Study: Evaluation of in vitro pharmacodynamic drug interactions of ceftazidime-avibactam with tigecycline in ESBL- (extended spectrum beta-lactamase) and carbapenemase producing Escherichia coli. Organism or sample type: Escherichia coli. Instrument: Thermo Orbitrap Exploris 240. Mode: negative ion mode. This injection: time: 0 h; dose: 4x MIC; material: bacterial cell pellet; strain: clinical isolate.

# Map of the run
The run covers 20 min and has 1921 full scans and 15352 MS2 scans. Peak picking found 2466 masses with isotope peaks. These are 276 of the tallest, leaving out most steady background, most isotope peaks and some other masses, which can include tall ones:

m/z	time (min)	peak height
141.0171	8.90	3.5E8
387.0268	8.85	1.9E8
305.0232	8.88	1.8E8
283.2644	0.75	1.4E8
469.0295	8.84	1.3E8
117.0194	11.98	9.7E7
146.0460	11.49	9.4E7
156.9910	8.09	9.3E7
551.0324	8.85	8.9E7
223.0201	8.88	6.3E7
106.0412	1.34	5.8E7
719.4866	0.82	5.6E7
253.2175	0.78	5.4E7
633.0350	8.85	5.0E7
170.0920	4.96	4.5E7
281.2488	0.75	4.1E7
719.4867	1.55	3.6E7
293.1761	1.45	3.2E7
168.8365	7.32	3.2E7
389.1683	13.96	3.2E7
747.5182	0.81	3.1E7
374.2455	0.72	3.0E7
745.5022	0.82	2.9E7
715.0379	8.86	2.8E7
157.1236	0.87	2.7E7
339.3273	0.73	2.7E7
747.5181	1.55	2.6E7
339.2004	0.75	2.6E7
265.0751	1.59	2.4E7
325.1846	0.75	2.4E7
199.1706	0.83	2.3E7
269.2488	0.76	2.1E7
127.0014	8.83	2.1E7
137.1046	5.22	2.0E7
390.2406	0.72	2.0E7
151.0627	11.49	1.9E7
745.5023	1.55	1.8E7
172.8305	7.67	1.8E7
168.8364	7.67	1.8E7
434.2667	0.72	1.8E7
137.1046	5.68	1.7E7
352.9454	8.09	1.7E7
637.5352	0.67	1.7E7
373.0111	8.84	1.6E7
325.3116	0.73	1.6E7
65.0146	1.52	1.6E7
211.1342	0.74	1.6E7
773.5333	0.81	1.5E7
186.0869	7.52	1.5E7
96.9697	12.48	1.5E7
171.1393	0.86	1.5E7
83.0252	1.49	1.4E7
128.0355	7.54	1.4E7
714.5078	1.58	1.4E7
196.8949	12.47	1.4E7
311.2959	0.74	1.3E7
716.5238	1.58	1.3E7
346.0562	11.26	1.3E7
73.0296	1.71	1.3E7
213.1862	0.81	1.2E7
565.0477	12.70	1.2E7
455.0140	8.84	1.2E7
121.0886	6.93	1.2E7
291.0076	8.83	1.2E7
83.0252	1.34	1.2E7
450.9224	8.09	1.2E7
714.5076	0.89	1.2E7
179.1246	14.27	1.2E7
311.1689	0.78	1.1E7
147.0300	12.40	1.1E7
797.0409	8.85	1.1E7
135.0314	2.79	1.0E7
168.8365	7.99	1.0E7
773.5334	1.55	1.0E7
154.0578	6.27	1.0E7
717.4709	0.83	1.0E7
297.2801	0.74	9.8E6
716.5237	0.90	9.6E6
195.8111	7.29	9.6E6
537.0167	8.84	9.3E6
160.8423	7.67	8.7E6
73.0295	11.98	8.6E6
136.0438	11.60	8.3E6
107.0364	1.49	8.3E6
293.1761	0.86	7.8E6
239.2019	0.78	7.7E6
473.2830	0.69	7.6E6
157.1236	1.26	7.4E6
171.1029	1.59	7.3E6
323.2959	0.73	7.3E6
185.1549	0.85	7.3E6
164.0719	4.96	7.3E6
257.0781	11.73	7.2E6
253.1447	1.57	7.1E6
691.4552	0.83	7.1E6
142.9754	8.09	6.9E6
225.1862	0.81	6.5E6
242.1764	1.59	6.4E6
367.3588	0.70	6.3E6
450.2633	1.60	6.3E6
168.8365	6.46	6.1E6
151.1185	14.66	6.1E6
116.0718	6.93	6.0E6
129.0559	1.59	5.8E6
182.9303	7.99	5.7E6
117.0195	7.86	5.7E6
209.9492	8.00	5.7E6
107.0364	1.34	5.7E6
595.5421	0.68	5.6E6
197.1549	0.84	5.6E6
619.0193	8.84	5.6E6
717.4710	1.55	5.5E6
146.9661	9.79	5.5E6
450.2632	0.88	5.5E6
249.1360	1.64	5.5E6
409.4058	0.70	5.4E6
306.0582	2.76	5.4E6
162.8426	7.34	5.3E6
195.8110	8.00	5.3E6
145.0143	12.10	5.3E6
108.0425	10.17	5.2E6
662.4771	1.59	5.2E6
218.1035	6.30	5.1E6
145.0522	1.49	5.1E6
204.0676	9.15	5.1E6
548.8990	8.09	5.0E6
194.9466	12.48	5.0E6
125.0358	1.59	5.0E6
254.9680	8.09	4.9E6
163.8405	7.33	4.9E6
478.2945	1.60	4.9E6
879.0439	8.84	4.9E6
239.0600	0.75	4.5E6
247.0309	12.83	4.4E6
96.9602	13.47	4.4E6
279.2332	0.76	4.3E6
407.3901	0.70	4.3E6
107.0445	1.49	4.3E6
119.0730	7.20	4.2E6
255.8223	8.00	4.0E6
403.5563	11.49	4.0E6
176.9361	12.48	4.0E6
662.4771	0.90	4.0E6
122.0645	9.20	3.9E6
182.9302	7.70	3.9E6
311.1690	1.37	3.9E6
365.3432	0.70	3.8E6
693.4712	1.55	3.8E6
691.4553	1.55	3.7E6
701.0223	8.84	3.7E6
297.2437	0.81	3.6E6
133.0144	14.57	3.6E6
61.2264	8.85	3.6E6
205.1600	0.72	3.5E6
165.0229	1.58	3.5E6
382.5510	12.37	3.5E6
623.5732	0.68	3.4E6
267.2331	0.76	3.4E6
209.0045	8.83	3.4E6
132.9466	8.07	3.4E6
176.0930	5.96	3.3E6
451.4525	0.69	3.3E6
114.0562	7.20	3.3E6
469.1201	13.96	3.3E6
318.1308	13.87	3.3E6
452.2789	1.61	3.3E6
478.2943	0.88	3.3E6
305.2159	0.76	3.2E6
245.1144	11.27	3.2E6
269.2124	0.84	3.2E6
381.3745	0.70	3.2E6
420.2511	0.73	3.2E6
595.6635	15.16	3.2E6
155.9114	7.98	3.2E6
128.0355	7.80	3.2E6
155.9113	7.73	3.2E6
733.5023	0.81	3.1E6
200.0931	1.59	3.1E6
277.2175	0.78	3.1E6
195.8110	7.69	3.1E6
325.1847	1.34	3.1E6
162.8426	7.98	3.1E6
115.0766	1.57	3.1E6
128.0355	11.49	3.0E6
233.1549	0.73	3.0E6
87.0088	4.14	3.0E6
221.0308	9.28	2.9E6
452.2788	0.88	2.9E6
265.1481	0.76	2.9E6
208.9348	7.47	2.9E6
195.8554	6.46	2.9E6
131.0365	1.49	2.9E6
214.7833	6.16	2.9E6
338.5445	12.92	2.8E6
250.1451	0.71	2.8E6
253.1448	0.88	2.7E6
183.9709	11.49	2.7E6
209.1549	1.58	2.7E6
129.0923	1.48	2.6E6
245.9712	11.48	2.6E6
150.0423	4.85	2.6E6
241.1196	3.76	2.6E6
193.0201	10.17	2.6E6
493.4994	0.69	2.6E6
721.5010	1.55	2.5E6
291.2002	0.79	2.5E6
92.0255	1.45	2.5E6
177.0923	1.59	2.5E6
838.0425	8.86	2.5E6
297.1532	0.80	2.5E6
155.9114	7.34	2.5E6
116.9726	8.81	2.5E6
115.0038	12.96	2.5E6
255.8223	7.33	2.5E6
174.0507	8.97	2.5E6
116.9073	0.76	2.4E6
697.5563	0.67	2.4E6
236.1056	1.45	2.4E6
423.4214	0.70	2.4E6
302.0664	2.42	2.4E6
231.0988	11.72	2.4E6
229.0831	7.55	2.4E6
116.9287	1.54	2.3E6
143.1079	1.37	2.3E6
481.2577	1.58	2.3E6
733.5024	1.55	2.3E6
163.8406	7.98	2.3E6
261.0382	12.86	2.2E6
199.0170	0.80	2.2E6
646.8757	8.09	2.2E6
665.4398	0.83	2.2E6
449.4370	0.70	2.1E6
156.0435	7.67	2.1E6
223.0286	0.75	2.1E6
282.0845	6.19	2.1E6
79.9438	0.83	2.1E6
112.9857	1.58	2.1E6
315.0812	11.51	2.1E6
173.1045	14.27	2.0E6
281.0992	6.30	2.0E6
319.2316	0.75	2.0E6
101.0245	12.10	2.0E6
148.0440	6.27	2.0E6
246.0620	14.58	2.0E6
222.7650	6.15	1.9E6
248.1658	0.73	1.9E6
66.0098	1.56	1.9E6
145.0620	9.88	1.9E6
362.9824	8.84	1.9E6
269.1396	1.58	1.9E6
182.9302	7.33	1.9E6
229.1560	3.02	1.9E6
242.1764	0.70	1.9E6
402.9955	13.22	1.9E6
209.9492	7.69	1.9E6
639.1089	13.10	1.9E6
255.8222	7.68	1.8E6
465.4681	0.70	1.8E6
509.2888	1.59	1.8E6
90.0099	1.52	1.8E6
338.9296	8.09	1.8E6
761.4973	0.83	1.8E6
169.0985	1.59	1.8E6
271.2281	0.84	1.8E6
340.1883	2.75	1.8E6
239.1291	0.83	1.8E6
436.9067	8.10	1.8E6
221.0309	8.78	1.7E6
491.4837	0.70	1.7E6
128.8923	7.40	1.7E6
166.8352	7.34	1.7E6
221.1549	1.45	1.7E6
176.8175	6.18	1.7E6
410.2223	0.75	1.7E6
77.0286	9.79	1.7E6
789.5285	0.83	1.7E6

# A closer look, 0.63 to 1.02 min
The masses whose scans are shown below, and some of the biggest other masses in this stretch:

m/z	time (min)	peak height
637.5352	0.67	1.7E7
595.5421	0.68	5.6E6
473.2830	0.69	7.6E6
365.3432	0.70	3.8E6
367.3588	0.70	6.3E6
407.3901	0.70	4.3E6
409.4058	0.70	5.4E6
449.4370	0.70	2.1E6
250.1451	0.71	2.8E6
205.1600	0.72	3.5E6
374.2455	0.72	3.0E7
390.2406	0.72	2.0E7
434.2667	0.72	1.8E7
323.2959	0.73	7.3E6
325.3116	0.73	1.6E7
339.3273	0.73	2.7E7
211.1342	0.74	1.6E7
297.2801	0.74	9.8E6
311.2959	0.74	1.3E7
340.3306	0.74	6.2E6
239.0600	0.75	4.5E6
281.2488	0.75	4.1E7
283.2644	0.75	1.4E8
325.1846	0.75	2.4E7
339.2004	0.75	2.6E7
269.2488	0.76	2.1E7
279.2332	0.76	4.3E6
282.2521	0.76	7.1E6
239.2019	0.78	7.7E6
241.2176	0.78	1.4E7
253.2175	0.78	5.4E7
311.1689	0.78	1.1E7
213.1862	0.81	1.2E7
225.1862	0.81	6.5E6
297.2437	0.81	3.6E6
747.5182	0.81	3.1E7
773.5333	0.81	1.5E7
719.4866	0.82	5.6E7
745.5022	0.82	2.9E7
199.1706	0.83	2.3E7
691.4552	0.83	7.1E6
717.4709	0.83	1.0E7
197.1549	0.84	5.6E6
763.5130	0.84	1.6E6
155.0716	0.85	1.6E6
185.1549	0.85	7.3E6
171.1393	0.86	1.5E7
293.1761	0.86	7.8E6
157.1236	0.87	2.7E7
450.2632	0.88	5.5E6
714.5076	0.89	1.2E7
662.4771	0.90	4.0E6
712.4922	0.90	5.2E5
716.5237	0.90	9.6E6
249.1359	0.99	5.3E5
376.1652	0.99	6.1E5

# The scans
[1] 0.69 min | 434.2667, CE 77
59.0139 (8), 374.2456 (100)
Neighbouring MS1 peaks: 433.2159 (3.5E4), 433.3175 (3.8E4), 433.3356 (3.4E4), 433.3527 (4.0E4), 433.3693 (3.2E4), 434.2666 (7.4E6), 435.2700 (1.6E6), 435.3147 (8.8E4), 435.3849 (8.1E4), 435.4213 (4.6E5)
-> Ion C23H36N3O5-, likely [M+CH3COO]- of C21H33N3O3; structure open. Likely class: Benzene and substituted derivatives.
Peak assignments:
  374.2456: C21H32N3O3- (loss of C2H4O2)
  59.0139: C2H3O2-
Chance of each structure for C21H33N3O3 [M+CH3COO]-:
  CC(C)(C)C(=O)Nc1cc(NC(=O)C(C)(C)C)cc(NC(=O)C(C)(C)C)c1, p=0.49
  N-[3,5-bis(3-methylbutanoylamino)phenyl]-3-methylbutanamide, CC(C)CC(=O)Nc1cc(NC(=O)CC(C)C)cc(NC(=O)CC(C)C)c1, p=0.04
  other, p=0.47

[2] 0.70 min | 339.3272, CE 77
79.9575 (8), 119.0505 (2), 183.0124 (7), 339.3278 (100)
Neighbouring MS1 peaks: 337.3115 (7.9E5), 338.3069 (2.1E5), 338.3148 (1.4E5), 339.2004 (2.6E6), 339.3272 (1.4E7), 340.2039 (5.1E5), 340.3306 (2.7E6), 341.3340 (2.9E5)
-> Tentative composition C22H43O2-. May be an in-source fragment.

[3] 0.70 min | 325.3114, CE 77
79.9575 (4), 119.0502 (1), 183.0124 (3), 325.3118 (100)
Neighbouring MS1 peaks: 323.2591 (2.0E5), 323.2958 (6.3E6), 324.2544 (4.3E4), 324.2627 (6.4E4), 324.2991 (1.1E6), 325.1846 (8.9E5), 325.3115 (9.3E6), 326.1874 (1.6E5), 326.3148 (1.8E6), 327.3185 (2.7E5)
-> Tentative composition C21H41O2-.

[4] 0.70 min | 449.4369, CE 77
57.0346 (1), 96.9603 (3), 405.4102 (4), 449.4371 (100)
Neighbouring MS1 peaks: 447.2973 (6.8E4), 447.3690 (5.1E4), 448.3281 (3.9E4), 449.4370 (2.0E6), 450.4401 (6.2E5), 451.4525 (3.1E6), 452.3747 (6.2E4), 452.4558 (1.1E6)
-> Composition C30H57O2-; not identified further.
Peak assignments:
  449.4371: C30H57O2- precursor
  405.4102: C28H53O- (loss of C2H4O)
  57.0346: C3H5O-

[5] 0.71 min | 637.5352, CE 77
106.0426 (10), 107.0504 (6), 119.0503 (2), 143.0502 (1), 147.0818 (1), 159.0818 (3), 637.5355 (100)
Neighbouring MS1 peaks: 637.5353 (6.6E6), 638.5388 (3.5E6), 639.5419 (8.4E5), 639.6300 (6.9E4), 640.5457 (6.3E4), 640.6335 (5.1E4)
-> Tentative composition C46H69O-. Likely class: Prenol lipids.
Peak assignments:
  637.5355: C46H69O- precursor
  159.0818: C11H11O-
  147.0818: C10H11O-
  143.0502: C10H7O-
  119.0503: C8H7O-
  107.0504: C7H7O-
  106.0426: C7H6O-•

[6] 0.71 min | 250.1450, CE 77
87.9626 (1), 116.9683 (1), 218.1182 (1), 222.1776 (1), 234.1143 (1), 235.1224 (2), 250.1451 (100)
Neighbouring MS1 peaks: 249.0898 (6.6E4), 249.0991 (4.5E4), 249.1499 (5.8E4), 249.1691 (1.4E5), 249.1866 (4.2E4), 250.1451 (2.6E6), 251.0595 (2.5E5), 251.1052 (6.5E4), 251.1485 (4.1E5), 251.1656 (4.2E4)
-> Composition C14H20NO3-; not identified further.
Peak assignments:
  250.1451: C14H20NO3- precursor
  235.1224: C13H17NO3-•
  234.1143: C13H16NO3- (loss of CH4)
  218.1182: C13H16NO2- (loss of CH4O)

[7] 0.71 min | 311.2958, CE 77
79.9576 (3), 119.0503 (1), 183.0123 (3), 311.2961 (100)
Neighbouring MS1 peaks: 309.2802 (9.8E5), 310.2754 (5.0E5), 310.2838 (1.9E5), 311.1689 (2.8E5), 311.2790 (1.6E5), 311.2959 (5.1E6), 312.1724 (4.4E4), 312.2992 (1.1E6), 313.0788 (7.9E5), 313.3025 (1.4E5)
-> Ion C20H39O2-, likely [M-H]- of C20H40O2; structure open.

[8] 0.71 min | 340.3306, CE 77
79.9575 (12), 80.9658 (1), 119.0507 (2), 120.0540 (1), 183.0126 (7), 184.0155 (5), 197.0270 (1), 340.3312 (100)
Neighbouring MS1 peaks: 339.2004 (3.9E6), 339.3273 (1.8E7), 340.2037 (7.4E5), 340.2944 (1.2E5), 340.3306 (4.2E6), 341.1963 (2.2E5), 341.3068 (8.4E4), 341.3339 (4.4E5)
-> Tentative composition C22H43O2-. The selected precursor is its M+1 isotope peak.

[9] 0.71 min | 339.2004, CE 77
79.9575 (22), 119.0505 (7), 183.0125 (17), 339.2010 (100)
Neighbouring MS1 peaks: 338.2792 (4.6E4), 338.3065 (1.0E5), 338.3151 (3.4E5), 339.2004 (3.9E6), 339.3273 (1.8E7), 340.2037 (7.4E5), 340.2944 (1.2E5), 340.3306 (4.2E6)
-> Probably not a sample metabolite as such: calcium adduct ion, CaC13H35N2O3S-. The spectrum may be mixed.

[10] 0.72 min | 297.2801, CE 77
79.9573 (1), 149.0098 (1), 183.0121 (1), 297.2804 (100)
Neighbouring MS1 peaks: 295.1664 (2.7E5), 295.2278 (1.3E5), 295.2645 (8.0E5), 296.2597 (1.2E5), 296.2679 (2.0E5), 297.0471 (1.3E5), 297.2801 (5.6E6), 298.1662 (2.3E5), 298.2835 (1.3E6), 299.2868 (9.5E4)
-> Composition C19H37O2-; not identified further. This scan alone may not settle the call.

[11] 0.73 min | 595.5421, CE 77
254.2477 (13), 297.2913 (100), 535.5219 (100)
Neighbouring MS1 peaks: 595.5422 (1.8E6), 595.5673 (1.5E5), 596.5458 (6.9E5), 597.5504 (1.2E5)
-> Tentatively N-[2-(hexadecanoylamino)ethyl]hexadecanamide, CCCCCCCCCCCCCCCC(=O)NCCNC(=O)CCCCCCCCCCCCCCC or a related isomer (C34H68N2O2, [M+CH3COO]-). Likely class: Fatty Acyls.
Peak assignments:
  535.5219: C34H67N2O2- (loss of C2H4O2)
  297.2913: C18H37N2O-

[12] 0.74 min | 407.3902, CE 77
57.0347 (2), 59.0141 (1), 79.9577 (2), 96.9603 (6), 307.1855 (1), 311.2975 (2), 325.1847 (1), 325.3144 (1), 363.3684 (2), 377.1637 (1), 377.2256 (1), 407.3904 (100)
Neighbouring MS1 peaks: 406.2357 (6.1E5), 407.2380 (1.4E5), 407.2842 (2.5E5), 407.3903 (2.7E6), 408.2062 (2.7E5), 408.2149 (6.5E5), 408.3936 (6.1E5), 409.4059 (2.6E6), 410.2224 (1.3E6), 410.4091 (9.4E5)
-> Tentative composition C27H51O2-.

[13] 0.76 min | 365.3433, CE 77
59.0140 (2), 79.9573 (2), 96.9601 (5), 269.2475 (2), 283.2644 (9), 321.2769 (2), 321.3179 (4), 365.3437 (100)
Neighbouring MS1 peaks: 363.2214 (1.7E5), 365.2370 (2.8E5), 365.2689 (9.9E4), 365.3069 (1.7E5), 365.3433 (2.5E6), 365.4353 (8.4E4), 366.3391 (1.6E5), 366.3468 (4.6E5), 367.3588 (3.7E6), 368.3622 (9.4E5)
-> Ion C24H45O2-, likely [M-H]- of C24H46O2; structure open.

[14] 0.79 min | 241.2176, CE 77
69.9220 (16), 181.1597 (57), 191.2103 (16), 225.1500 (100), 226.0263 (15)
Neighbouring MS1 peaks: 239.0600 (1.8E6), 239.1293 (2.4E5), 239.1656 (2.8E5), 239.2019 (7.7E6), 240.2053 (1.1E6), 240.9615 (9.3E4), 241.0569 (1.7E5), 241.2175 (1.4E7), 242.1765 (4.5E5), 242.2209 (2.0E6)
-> Ion C15H29O2-, likely [M-H]- of C15H30O2; structure open. Much of the strong signal is not assigned to this ion.

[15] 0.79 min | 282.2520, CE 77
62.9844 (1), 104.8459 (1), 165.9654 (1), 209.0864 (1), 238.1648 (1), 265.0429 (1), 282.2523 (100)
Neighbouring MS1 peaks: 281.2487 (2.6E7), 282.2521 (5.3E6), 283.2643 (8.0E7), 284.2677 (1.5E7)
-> Composition C18H33O2-; not identified further. The selected precursor is its M+1 isotope peak.

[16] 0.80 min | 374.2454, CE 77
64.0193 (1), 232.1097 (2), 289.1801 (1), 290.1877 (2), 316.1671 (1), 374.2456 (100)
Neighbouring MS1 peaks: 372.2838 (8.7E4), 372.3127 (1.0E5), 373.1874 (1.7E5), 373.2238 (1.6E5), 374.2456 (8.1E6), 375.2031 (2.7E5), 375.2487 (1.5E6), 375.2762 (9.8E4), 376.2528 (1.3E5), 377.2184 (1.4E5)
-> Elutes with scan 1, and together they fit one molecule, C21H33N3O3, as [M+CH3COO]- there and [M-H]- here. So this ion is probably C21H32N3O3-.
Peak assignments:
  374.2456: C21H32N3O3- precursor
  316.1671: C17H22N3O3- (loss of C4H10)
  290.1877: C16H24N3O2- (loss of C5H8O)
  289.1801: C16H23N3O2-•
  232.1097: C12H14N3O2- (loss of C9H18O)
  64.0193: C4H2N-

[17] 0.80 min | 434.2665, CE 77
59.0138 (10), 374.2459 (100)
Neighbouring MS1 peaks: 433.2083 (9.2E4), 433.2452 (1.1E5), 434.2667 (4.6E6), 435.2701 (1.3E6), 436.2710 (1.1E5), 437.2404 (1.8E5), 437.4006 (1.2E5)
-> Ion C23H36N3O5-, likely [M+CH3COO]- of C21H33N3O3; structure open. Likely class: Benzene and substituted derivatives.
Peak assignments:
  374.2459: C21H32N3O3- (loss of C2H4O2)
  59.0138: C2H3O2-
Chance of each structure for C21H33N3O3 [M+CH3COO]-:
  CC(C)(C)C(=O)Nc1cc(NC(=O)C(C)(C)C)cc(NC(=O)C(C)(C)C)c1, p=0.49
  N-[3,5-bis(3-methylbutanoylamino)phenyl]-3-methylbutanamide, CC(C)CC(=O)Nc1cc(NC(=O)CC(C)C)cc(NC(=O)CC(C)C)c1, p=0.04
  other, p=0.47

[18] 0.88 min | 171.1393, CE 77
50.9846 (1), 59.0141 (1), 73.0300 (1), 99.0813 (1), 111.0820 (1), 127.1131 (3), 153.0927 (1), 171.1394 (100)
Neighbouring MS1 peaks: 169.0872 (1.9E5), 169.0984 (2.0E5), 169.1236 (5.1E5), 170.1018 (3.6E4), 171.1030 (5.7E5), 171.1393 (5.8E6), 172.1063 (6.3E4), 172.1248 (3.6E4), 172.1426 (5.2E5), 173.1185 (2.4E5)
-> Ion C10H19O2-, likely [M-H]- of C10H20O2; structure open.
Peak assignments:
  171.1394: C10H19O2- precursor
  127.1131: C8H15O- (loss of C2H4O)
  111.0820: C7H11O- (loss of C3H8O)
  99.0813: C6H11O- (loss of C4H8O)
  73.0300: C3H5O2- (loss of C7H14)
  59.0141: C2H3O2- (loss of C8H16)
Chance of each structure for C10H20O2 [M-H]-:
  Capric acid, CCCCCCCCCC(=O)O, p=0.17
  other, p=0.83

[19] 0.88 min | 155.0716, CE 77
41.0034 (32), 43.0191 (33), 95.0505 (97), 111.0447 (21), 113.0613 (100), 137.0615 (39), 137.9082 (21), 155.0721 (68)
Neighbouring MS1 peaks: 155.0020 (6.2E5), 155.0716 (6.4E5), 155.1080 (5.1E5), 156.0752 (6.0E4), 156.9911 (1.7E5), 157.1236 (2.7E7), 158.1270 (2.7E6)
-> Composition C8H11O3-; not identified further.
Peak assignments:
  155.0721: C8H11O3- precursor
  137.0615: C8H9O2- (loss of H2O)
  113.0613: C6H9O2- (loss of C2H2O)
  111.0447: C6H7O2- (loss of C2H4O)
  95.0505: C6H7O- (loss of C2H4O2)
  43.0191: C2H3O- (loss of C6H8O2)
  41.0034: C2HO- (loss of C6H10O2)

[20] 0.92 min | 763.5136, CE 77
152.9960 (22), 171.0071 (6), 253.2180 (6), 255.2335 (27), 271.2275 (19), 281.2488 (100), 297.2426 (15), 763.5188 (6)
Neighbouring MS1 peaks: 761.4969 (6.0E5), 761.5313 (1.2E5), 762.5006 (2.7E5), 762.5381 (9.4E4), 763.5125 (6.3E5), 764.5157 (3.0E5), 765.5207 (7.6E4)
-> Tentative composition C40H76O11P-.
Peak assignments:
  763.5188: C40H76O11P- precursor
  281.2488: C18H33O2-
  271.2275: C16H31O3-
  255.2335: C16H31O2-
  253.2180: C16H29O2-
  171.0071: C3H8O6P-
  152.9960: C3H6O5P-

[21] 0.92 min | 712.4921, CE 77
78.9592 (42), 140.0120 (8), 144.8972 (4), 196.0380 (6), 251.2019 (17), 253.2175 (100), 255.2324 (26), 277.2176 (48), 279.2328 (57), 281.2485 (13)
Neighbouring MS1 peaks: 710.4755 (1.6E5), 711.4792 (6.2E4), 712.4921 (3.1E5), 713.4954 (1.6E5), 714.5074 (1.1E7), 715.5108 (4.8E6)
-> Lipid: PE 34:3 (C39H72NO8P, [M-H]-).
Peak assignments:
  281.2485: C18H33O2-
  279.2328: C18H31O2-
  277.2176: C18H29O2-
  255.2324: C16H31O2-
  253.2175: C16H29O2-
  251.2019: C16H27O2-
  196.0380: C5H11NO5P-
  140.0120: C2H7NO4P-
  78.9592: O3P-

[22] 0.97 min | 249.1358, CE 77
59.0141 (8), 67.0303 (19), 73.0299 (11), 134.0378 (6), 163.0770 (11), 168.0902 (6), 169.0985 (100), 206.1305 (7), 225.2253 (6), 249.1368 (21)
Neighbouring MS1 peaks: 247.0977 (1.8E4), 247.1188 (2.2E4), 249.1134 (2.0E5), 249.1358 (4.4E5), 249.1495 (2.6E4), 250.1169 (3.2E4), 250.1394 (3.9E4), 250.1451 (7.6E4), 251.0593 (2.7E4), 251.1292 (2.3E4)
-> Ion C12H17N4O2-, likely [M-H]- of C12H18N4O2; structure open.
Peak assignments:
  249.1368: C12H17N4O2- precursor
  206.1305: C11H16N3O- (loss of HNCO)
  169.0985: C8H13N2O2- (loss of C4H4N2)
  163.0770: C10H11O2- (loss of C2H6N4)
  73.0299: C3H5O2- (loss of C9H12N4)
  67.0303: C3H3N2- (loss of C9H14N2O2)
  59.0141: C2H3O2- (loss of C10H14N4)
Chance of each structure for C12H18N4O2 [M-H]-:
  Cyclo(histidyl-leucyl), CC(C)CC1NC(=O)C(Cc2cnc[nH]2)NC1=O, p=0.48
  3,6-diethoxy-2-(1H-imidazol-5-ylmethyl)-2,5-dihydropyrazine, CCOC1=NC(Cc2cnc[nH]2)C(OCC)=NC1, p=0.04
  other, p=0.48

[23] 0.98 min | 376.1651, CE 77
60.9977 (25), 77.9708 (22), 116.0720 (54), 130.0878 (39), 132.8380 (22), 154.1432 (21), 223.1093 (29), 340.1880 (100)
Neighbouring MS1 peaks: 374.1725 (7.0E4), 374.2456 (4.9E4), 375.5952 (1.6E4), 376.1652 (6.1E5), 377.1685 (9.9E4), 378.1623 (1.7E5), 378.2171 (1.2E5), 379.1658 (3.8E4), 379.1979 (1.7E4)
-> Ion C16H27ClN3O5-, likely [M+Cl]- of C16H27N3O5; structure open. Another ion of the same compound would help confirm this.
Peak assignments:
  340.1880: C16H26N3O5- (loss of HCl)
  223.1093: C11H15N2O3- (loss of C5H12ClNO2)
  130.0878: C6H12NO2-
  116.0720: C5H10NO2-

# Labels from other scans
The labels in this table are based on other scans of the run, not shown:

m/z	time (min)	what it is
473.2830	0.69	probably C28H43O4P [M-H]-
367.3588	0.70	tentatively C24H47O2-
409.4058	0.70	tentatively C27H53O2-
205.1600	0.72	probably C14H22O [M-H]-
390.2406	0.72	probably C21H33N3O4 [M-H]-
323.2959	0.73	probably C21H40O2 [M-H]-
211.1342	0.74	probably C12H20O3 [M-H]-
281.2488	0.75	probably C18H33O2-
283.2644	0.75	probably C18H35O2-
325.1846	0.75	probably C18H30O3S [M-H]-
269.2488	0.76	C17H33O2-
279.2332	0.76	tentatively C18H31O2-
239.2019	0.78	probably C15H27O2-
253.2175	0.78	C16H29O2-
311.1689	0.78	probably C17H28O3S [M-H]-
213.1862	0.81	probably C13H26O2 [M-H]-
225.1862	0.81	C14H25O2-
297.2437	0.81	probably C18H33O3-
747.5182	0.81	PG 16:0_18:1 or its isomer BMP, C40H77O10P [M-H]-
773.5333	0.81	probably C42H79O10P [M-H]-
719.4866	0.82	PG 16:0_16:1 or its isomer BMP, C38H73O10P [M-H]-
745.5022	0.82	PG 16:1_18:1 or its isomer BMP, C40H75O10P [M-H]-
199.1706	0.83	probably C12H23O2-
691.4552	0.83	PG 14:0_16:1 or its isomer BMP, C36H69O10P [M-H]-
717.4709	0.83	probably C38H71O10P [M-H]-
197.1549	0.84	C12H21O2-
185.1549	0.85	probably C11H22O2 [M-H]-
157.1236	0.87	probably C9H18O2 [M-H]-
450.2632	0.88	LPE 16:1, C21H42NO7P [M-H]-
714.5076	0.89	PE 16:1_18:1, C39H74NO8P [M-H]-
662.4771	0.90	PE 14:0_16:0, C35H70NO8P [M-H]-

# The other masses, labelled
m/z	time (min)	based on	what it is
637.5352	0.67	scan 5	tentatively C46H69O-
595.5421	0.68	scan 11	tentatively N-[2-(hexadecanoylamino)ethyl]hexadecanamide or an isomer, C34H68N2O2 [M+CH3COO]-, usually a lab contaminant
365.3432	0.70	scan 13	probably C24H46O2 [M-H]-
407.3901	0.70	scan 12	tentatively C27H51O2-
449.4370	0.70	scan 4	C30H57O2-
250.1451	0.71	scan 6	C14H20NO3-
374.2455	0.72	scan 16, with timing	probably [M-H]- of the molecule that gives 434.2667 (C21H33N3O3)
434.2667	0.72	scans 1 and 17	probably C21H33N3O3 [M+CH3COO]-
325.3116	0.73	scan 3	tentatively C21H41O2-
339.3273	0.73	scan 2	tentatively C22H43O2-
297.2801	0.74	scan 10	probably C19H37O2-
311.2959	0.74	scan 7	probably C20H40O2 [M-H]-
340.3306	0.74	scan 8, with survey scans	probably an isotope peak of 339.3273
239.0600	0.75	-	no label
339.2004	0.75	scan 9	probably a calcium adduct ion
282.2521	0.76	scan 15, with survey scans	probably an isotope peak of 281.2488
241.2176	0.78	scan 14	probably C15H30O2 [M-H]- (the spectrum may be mixed)
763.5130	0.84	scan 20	tentatively C40H76O11P-
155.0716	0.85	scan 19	C8H11O3-
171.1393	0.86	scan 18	probably C10H20O2 [M-H]-
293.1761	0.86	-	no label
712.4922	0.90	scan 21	PE 34:3, C39H72NO8P [M-H]-
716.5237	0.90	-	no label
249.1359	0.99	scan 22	probably C12H18N4O2 [M-H]-
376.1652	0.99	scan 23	probably C16H27N3O5 [M+Cl]-

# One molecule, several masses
- At 0.72 min, 2 masses probably come from one molecule, C21H33N3O3: 434.2667 [M+CH3COO]- and 374.2455 [M-H]-.